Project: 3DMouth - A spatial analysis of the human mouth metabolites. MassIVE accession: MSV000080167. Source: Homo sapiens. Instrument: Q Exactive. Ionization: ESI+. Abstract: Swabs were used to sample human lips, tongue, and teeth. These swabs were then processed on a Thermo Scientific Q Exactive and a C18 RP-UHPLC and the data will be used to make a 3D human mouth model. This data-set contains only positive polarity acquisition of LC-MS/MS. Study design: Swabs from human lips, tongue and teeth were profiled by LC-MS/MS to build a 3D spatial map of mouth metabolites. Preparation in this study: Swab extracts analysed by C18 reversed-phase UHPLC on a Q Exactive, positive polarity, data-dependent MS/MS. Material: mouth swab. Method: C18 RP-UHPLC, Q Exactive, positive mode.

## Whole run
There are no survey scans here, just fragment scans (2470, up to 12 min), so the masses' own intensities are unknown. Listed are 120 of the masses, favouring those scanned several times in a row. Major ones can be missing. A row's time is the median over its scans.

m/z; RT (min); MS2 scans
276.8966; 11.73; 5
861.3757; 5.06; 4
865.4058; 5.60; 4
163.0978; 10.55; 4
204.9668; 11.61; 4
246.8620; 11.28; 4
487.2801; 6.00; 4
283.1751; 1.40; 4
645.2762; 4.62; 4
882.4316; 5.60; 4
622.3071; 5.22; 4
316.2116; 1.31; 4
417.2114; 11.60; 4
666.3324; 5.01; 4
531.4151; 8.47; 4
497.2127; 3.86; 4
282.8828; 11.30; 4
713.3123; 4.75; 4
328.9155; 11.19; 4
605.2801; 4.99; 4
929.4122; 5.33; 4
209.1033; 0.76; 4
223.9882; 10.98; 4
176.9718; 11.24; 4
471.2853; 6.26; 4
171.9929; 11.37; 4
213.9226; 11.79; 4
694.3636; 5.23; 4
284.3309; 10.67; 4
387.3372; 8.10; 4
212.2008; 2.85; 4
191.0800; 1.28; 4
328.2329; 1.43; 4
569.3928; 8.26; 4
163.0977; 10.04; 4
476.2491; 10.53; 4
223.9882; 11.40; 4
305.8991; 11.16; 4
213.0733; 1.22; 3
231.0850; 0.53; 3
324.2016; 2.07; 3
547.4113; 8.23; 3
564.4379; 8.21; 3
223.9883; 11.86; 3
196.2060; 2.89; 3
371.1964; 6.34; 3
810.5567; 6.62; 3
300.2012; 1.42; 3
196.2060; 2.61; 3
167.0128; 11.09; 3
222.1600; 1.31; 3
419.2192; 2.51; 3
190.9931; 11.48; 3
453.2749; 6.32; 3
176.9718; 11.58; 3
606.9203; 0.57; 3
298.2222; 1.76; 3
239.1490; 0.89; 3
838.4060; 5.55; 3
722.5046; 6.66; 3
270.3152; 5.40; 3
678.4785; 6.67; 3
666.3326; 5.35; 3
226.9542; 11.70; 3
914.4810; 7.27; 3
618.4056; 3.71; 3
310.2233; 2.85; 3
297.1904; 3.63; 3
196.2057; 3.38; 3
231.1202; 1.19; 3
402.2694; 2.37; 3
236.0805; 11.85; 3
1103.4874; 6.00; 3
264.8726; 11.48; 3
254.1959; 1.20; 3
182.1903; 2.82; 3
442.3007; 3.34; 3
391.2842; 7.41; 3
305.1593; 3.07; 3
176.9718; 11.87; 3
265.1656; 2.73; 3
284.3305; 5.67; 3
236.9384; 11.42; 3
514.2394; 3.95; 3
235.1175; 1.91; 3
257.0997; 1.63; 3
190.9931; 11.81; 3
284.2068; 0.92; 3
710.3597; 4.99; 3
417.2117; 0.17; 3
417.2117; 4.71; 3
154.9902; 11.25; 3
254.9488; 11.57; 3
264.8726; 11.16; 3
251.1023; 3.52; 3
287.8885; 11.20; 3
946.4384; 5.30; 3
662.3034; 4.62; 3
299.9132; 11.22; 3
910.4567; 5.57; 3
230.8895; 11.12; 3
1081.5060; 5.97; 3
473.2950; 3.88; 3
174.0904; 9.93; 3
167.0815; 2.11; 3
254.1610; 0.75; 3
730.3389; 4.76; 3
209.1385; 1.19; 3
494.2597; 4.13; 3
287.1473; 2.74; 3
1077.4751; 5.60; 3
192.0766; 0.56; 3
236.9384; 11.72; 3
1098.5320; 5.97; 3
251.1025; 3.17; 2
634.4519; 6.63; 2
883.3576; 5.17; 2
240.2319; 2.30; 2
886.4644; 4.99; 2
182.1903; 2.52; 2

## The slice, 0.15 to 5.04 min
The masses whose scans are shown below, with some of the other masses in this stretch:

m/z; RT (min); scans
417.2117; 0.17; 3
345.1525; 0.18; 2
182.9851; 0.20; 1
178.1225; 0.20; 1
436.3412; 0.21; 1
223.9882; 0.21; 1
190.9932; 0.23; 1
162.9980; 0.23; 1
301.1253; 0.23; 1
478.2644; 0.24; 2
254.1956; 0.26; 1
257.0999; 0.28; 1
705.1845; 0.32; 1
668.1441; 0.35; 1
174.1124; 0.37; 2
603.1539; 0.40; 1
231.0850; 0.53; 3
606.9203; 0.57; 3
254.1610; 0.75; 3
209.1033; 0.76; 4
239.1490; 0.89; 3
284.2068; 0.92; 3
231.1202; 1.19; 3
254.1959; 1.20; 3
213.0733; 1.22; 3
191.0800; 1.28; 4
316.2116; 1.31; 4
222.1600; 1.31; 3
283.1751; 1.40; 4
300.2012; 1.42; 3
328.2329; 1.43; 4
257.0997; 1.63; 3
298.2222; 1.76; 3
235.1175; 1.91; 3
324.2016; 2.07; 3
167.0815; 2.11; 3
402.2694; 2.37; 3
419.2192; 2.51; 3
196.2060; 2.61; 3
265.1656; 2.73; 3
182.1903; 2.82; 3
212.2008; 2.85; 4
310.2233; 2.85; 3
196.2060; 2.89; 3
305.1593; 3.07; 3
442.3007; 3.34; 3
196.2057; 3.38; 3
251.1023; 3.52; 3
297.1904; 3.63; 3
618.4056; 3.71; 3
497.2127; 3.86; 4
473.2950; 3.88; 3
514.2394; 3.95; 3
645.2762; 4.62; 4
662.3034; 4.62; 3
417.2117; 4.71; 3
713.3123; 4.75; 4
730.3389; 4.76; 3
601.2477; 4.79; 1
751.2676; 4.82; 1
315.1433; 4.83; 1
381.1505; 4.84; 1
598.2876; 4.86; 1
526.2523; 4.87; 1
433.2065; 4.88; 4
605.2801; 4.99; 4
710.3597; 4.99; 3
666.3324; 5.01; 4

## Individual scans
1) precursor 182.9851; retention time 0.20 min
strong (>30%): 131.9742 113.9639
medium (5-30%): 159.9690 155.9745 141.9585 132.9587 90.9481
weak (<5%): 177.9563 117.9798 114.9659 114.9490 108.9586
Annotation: Likely inorganic or metal-containing ion.

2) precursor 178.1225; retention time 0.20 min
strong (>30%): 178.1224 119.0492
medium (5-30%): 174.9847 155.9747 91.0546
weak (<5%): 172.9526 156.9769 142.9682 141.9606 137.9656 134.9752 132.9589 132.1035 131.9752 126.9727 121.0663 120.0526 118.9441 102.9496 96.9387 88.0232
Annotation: Ion formula probably C11H16NO+.
Peak formulas, by exact mass: 91.0546: C7H7+ loss of C4H9NO; 119.0492: C8H7O+ loss of C3H9N; 178.1224: C11H16NO+ (precursor)

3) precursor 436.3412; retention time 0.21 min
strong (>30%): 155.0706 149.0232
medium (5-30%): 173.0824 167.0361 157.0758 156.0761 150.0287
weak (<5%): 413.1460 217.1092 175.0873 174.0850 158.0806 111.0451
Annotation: Ion C26H46NO4+, likely [M+NH4]+ of C26H42O4; structure open. Likely class: Benzene and substituted derivatives. This scan alone may not settle the call.
Structure candidates for C26H42O4 [M+NH4]+, most likely first: Dinonyl phthalate, CCCCCCCCCOC(=O)c1ccccc1C(=O)OCCCCCCCCC: 7%; dinonan-2-yl benzene-1,3-dicarboxylate, CCCCCCCC(C)OC(=O)c1cccc(C(=O)OC(C)CCCCCCC)c1: 3%; other: 90%
Peak formulas, by exact mass: 111.0451: C6H7O2+; 149.0232: C8H5O3+

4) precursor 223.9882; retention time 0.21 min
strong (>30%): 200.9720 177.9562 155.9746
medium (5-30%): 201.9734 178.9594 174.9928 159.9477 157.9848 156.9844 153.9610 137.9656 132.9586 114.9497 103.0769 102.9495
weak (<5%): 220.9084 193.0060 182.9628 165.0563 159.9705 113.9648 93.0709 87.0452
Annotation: Likely inorganic or metal-containing ion.

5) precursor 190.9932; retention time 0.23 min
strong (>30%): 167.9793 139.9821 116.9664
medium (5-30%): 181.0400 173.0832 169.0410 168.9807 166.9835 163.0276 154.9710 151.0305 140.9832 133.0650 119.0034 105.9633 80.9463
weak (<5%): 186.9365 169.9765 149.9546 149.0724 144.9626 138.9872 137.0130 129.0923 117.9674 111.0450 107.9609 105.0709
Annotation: Likely inorganic or metal-containing ion.

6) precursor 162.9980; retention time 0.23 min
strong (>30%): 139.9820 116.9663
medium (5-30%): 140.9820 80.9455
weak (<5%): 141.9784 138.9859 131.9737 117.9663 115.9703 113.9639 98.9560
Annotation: Likely inorganic or metal-containing ion.

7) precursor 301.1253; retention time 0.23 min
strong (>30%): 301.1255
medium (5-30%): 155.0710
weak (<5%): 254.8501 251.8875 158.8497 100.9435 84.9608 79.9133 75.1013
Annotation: Ion formula probably C12H22NaO7+. This scan alone may not settle the call.

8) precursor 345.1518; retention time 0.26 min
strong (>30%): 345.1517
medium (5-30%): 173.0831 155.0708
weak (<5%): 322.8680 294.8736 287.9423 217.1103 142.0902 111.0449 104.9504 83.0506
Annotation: Ion formula C14H26NaO8+; adduct and structure open. This ion alone may not settle the call.

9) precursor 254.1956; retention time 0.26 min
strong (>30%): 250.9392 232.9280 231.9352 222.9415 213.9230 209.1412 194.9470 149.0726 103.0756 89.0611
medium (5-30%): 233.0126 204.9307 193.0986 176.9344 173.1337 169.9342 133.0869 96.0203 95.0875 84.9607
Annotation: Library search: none. No formula scored well.

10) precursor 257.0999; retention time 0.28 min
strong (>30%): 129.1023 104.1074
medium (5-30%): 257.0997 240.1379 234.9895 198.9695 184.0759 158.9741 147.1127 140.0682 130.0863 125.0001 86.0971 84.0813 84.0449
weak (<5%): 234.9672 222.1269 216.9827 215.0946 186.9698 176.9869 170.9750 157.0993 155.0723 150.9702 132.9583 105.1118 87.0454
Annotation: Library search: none. No formula scored well. Small ions: 147.1127 C6H15N2O2+, 104.1074 C5H14NO+, 86.0971 C5H12N+, 84.0813 C5H10N+, 84.0449 C4H6NO+.

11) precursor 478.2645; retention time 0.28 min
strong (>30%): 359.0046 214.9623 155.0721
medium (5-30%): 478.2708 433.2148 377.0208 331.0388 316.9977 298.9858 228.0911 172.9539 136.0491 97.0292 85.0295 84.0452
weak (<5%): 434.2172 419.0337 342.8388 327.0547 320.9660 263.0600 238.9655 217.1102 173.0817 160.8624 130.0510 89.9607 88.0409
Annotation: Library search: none. No formula scored well. Small ions: 97.0292 C5H5O2+, 85.0295 C4H5O2+, 84.0452 C4H6NO+.

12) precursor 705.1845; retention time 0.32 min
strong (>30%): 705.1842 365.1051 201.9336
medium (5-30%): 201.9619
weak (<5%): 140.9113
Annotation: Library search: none. No formula scored well.

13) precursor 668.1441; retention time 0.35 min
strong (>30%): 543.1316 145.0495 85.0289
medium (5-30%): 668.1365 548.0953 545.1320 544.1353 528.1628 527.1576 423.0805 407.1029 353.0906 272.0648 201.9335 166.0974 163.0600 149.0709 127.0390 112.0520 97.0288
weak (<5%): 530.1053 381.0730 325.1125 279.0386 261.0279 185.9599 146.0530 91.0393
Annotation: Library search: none. No formula scored well. Small ions: 166.0974 C8H12N3O+, 85.0289 C4H5O2+.

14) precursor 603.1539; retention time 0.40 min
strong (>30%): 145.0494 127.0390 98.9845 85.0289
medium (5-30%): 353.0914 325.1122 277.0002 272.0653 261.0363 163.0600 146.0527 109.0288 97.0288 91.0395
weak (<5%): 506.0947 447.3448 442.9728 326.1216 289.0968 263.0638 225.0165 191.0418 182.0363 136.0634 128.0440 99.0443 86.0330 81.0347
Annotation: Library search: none. Ranked ion formulas (unconfirmed): C18H36O20P+ 0.13. Small ions: 91.0395 C3H7O3+, 85.0289 C4H5O2+.

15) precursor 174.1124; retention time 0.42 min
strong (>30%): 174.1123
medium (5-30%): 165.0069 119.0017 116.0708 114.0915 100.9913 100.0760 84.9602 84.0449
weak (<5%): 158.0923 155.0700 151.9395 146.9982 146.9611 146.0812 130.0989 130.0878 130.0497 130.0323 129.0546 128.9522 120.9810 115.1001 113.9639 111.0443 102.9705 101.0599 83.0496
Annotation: Ion C8H16NO3+, likely [M+H]+ of C8H15NO3; structure open.
Peak formulas, by exact mass: 83.0496: C5H7O+ loss of C3H9NO2; 84.0449: C4H6NO+ loss of C4H10O2; 100.0760: C5H10NO+ loss of C3H6O2; 101.0599: C5H9O2+ loss of C3H7NO; 111.0443: C6H7O2+; 114.0915: C6H12NO+ loss of C2H4O2; 116.0708: C5H10NO2+ loss of C3H6O; 129.0546: C6H9O3+ loss of C2H7N; 130.0497: C5H8NO3+ loss of C3H8; 146.0812: C6H12NO3+ loss of C2H4; 174.1123: C8H16NO3+ (precursor)

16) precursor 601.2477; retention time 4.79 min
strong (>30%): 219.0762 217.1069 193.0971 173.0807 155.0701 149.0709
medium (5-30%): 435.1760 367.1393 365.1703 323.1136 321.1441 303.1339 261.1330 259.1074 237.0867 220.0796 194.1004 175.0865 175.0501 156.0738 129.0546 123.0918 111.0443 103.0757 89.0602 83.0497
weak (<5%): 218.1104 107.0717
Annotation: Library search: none. No formula scored well. Small ions: 123.0918 C7H11N2+, 89.0602 C4H9O2+.

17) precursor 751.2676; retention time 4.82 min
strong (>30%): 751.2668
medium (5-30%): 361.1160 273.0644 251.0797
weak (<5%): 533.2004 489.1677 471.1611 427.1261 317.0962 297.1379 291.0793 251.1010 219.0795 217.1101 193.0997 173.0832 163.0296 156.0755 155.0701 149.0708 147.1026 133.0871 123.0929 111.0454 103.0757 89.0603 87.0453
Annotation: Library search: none. No formula scored well. Small ions: 147.1026 C7H15O3+, 123.0929 C7H11N2+, 111.0454 C6H7O2+, 89.0603 C4H9O2+, 87.0453 C4H7O2+.

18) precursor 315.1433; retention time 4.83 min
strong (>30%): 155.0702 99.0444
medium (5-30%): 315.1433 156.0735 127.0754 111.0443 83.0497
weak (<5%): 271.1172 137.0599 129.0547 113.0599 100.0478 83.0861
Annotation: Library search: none. Ranked ion formulas (unconfirmed): C15H23O7+ 0.73. If right, neutral C15H22O7, [M+H]+. Under C15H23O7+: fragment formulas: 127.0754 C7H11O2+, 113.0599 C6H9O2+, 111.0443 C6H7O2+, 99.0444 C5H7O2+, 83.0497 C5H7O+.

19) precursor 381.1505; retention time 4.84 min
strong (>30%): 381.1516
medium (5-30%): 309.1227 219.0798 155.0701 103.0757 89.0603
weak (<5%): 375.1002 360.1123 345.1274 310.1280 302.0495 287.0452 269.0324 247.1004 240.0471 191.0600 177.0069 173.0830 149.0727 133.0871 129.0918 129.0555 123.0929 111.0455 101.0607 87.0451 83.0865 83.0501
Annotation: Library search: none. No formula scored well. Small ions: 129.0918 C7H13O2+, 129.0555 C6H9O3+, 123.0929 C7H11N2+, 101.0607 C5H9O2+, 89.0603 C4H9O2+, 87.0451 C4H7O2+, 83.0865 C6H11+, 83.0501 C5H7O+.

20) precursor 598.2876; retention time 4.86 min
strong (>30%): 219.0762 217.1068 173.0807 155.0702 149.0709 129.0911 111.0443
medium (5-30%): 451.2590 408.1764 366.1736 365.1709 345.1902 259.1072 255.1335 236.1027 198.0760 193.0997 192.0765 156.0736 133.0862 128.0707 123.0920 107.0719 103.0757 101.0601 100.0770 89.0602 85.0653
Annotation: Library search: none. No formula scored well. Small ions: 123.0920 C7H11N2+, 100.0770 C5H10NO+, 89.0602 C4H9O2+.

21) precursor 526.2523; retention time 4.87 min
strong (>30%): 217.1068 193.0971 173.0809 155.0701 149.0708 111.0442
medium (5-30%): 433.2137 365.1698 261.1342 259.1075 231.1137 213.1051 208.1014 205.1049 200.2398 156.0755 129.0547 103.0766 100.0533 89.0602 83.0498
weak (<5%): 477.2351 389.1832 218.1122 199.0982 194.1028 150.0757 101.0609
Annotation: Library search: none. No formula scored well. Small ions: 103.0766 C5H11O2+, 89.0602 C4H9O2+, 83.0498 C5H7O+.

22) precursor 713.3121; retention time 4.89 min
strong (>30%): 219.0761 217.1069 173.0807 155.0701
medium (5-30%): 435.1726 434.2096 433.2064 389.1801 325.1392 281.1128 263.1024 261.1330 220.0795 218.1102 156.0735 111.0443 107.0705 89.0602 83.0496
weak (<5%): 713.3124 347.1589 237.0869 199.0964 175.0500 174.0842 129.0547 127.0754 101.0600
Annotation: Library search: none. No formula scored well. Small ions: 107.0705 C4H11O3+, 89.0602 C4H9O2+.

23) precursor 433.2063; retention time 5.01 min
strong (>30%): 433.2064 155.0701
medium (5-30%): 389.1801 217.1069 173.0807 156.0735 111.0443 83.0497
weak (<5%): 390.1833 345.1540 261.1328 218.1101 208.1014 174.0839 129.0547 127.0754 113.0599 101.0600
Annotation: Tentatively 1,4,7,14,17,20-hexaoxacyclohexacosane-8,13,21,26-tetrone, O=C1CCCCC(=O)OCCOCCOC(=O)CCCCC(=O)OCCOCCO1 (C20H32O10, [M+H]+). Likely class: Carboxylic acids and derivatives.
Structure candidates for C20H32O10 [M+H]+, most likely first: 1,4,7,14,17,20-hexaoxacyclohexacosane-8,13,21,26-tetrone, O=C1CCCCC(=O)OCCOCCOC(=O)CCCCC(=O)OCCOCCO1: 67%; other: 33%
Peak formulas, by exact mass: 83.0497: C5H7O+; 111.0443: C6H7O2+; 127.0754: C7H11O2+; 217.1069: C10H17O5+; 389.1801: C18H29O9+ loss of C2H4O; 433.2064: C20H33O10+ (precursor)

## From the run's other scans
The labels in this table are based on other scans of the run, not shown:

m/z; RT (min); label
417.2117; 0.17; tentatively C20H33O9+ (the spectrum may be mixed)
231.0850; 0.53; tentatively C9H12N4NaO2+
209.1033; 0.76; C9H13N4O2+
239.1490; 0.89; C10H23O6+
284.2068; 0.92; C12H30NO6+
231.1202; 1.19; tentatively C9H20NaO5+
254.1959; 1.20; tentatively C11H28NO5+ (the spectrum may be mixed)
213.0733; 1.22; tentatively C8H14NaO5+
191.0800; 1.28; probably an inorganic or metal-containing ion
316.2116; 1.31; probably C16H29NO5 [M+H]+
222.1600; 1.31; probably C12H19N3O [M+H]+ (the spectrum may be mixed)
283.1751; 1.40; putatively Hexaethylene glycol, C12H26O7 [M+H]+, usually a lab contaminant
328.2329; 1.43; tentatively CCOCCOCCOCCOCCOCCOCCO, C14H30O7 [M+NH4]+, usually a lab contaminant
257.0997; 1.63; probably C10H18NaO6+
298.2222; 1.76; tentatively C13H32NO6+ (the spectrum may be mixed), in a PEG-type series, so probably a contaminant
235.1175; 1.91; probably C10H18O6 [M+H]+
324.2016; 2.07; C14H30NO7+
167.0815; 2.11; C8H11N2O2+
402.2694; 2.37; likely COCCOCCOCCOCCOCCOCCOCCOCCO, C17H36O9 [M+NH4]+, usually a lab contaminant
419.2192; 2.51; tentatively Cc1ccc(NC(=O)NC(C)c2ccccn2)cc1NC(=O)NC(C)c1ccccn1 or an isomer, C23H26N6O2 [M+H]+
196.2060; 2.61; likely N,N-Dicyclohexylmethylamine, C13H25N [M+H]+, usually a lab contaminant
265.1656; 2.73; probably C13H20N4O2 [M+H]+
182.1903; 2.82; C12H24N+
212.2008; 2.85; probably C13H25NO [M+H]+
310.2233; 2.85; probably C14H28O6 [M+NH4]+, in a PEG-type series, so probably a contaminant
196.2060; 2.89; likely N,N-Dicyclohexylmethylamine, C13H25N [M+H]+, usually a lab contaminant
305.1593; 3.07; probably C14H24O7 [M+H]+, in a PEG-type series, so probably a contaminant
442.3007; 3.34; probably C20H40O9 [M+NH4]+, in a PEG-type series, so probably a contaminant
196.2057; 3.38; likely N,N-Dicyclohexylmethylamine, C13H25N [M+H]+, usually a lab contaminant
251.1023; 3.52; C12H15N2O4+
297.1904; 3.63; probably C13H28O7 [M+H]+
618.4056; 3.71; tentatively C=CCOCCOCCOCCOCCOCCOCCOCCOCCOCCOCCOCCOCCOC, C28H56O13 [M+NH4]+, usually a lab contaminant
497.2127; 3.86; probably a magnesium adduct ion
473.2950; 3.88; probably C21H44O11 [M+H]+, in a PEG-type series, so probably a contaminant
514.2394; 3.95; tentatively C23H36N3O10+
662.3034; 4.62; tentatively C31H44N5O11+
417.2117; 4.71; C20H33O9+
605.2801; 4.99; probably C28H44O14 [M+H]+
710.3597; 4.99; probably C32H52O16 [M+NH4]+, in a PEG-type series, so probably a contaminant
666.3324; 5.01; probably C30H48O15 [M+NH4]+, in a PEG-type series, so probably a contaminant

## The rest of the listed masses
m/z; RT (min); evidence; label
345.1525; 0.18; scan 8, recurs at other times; probably C14H26NaO8+ (perhaps background, or a peak's tail)
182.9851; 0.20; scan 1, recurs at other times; probably an inorganic or metal-containing ion (perhaps background, or a peak's tail)
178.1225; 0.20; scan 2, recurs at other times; tentatively C11H16NO+ (perhaps background, or a peak's tail)
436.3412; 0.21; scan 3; probably C26H42O4 [M+NH4]+
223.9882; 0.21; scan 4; probably an inorganic or metal-containing ion
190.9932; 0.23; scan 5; probably an inorganic or metal-containing ion
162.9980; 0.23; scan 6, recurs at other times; probably an inorganic or metal-containing ion (perhaps background, or a peak's tail)
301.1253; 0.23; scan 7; tentatively C12H22NaO7+
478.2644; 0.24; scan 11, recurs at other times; unknown (perhaps background, or a peak's tail)
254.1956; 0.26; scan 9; unknown
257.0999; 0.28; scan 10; unknown
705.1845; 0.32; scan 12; unknown
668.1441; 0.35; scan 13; unknown
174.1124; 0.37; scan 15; probably C8H15NO3 [M+H]+
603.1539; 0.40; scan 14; unknown
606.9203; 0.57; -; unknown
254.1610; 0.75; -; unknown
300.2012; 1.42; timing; probably [M+NH4]+ of the molecule that gives 283.1751 (putatively Hexaethylene glycol), usually a lab contaminant
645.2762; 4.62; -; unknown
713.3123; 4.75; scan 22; unknown
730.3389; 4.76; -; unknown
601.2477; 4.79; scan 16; unknown
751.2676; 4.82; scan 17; unknown
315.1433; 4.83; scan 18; unknown
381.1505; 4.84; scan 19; unknown
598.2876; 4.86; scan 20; unknown
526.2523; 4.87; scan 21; unknown
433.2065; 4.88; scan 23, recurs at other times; tentatively 1,4,7,14,17,20-hexaoxacyclohexacosane-8,13,21,26-tetrone, C20H32O10 [M+H]+, usually a lab contaminant (perhaps background, or a peak's tail)

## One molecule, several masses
- At 1.40 min, 2 masses probably come from one molecule, putatively Hexaethylene glycol (C12H26O7), usually a lab contaminant: 283.1751 [M+H]+ and 300.2012 [M+NH4]+.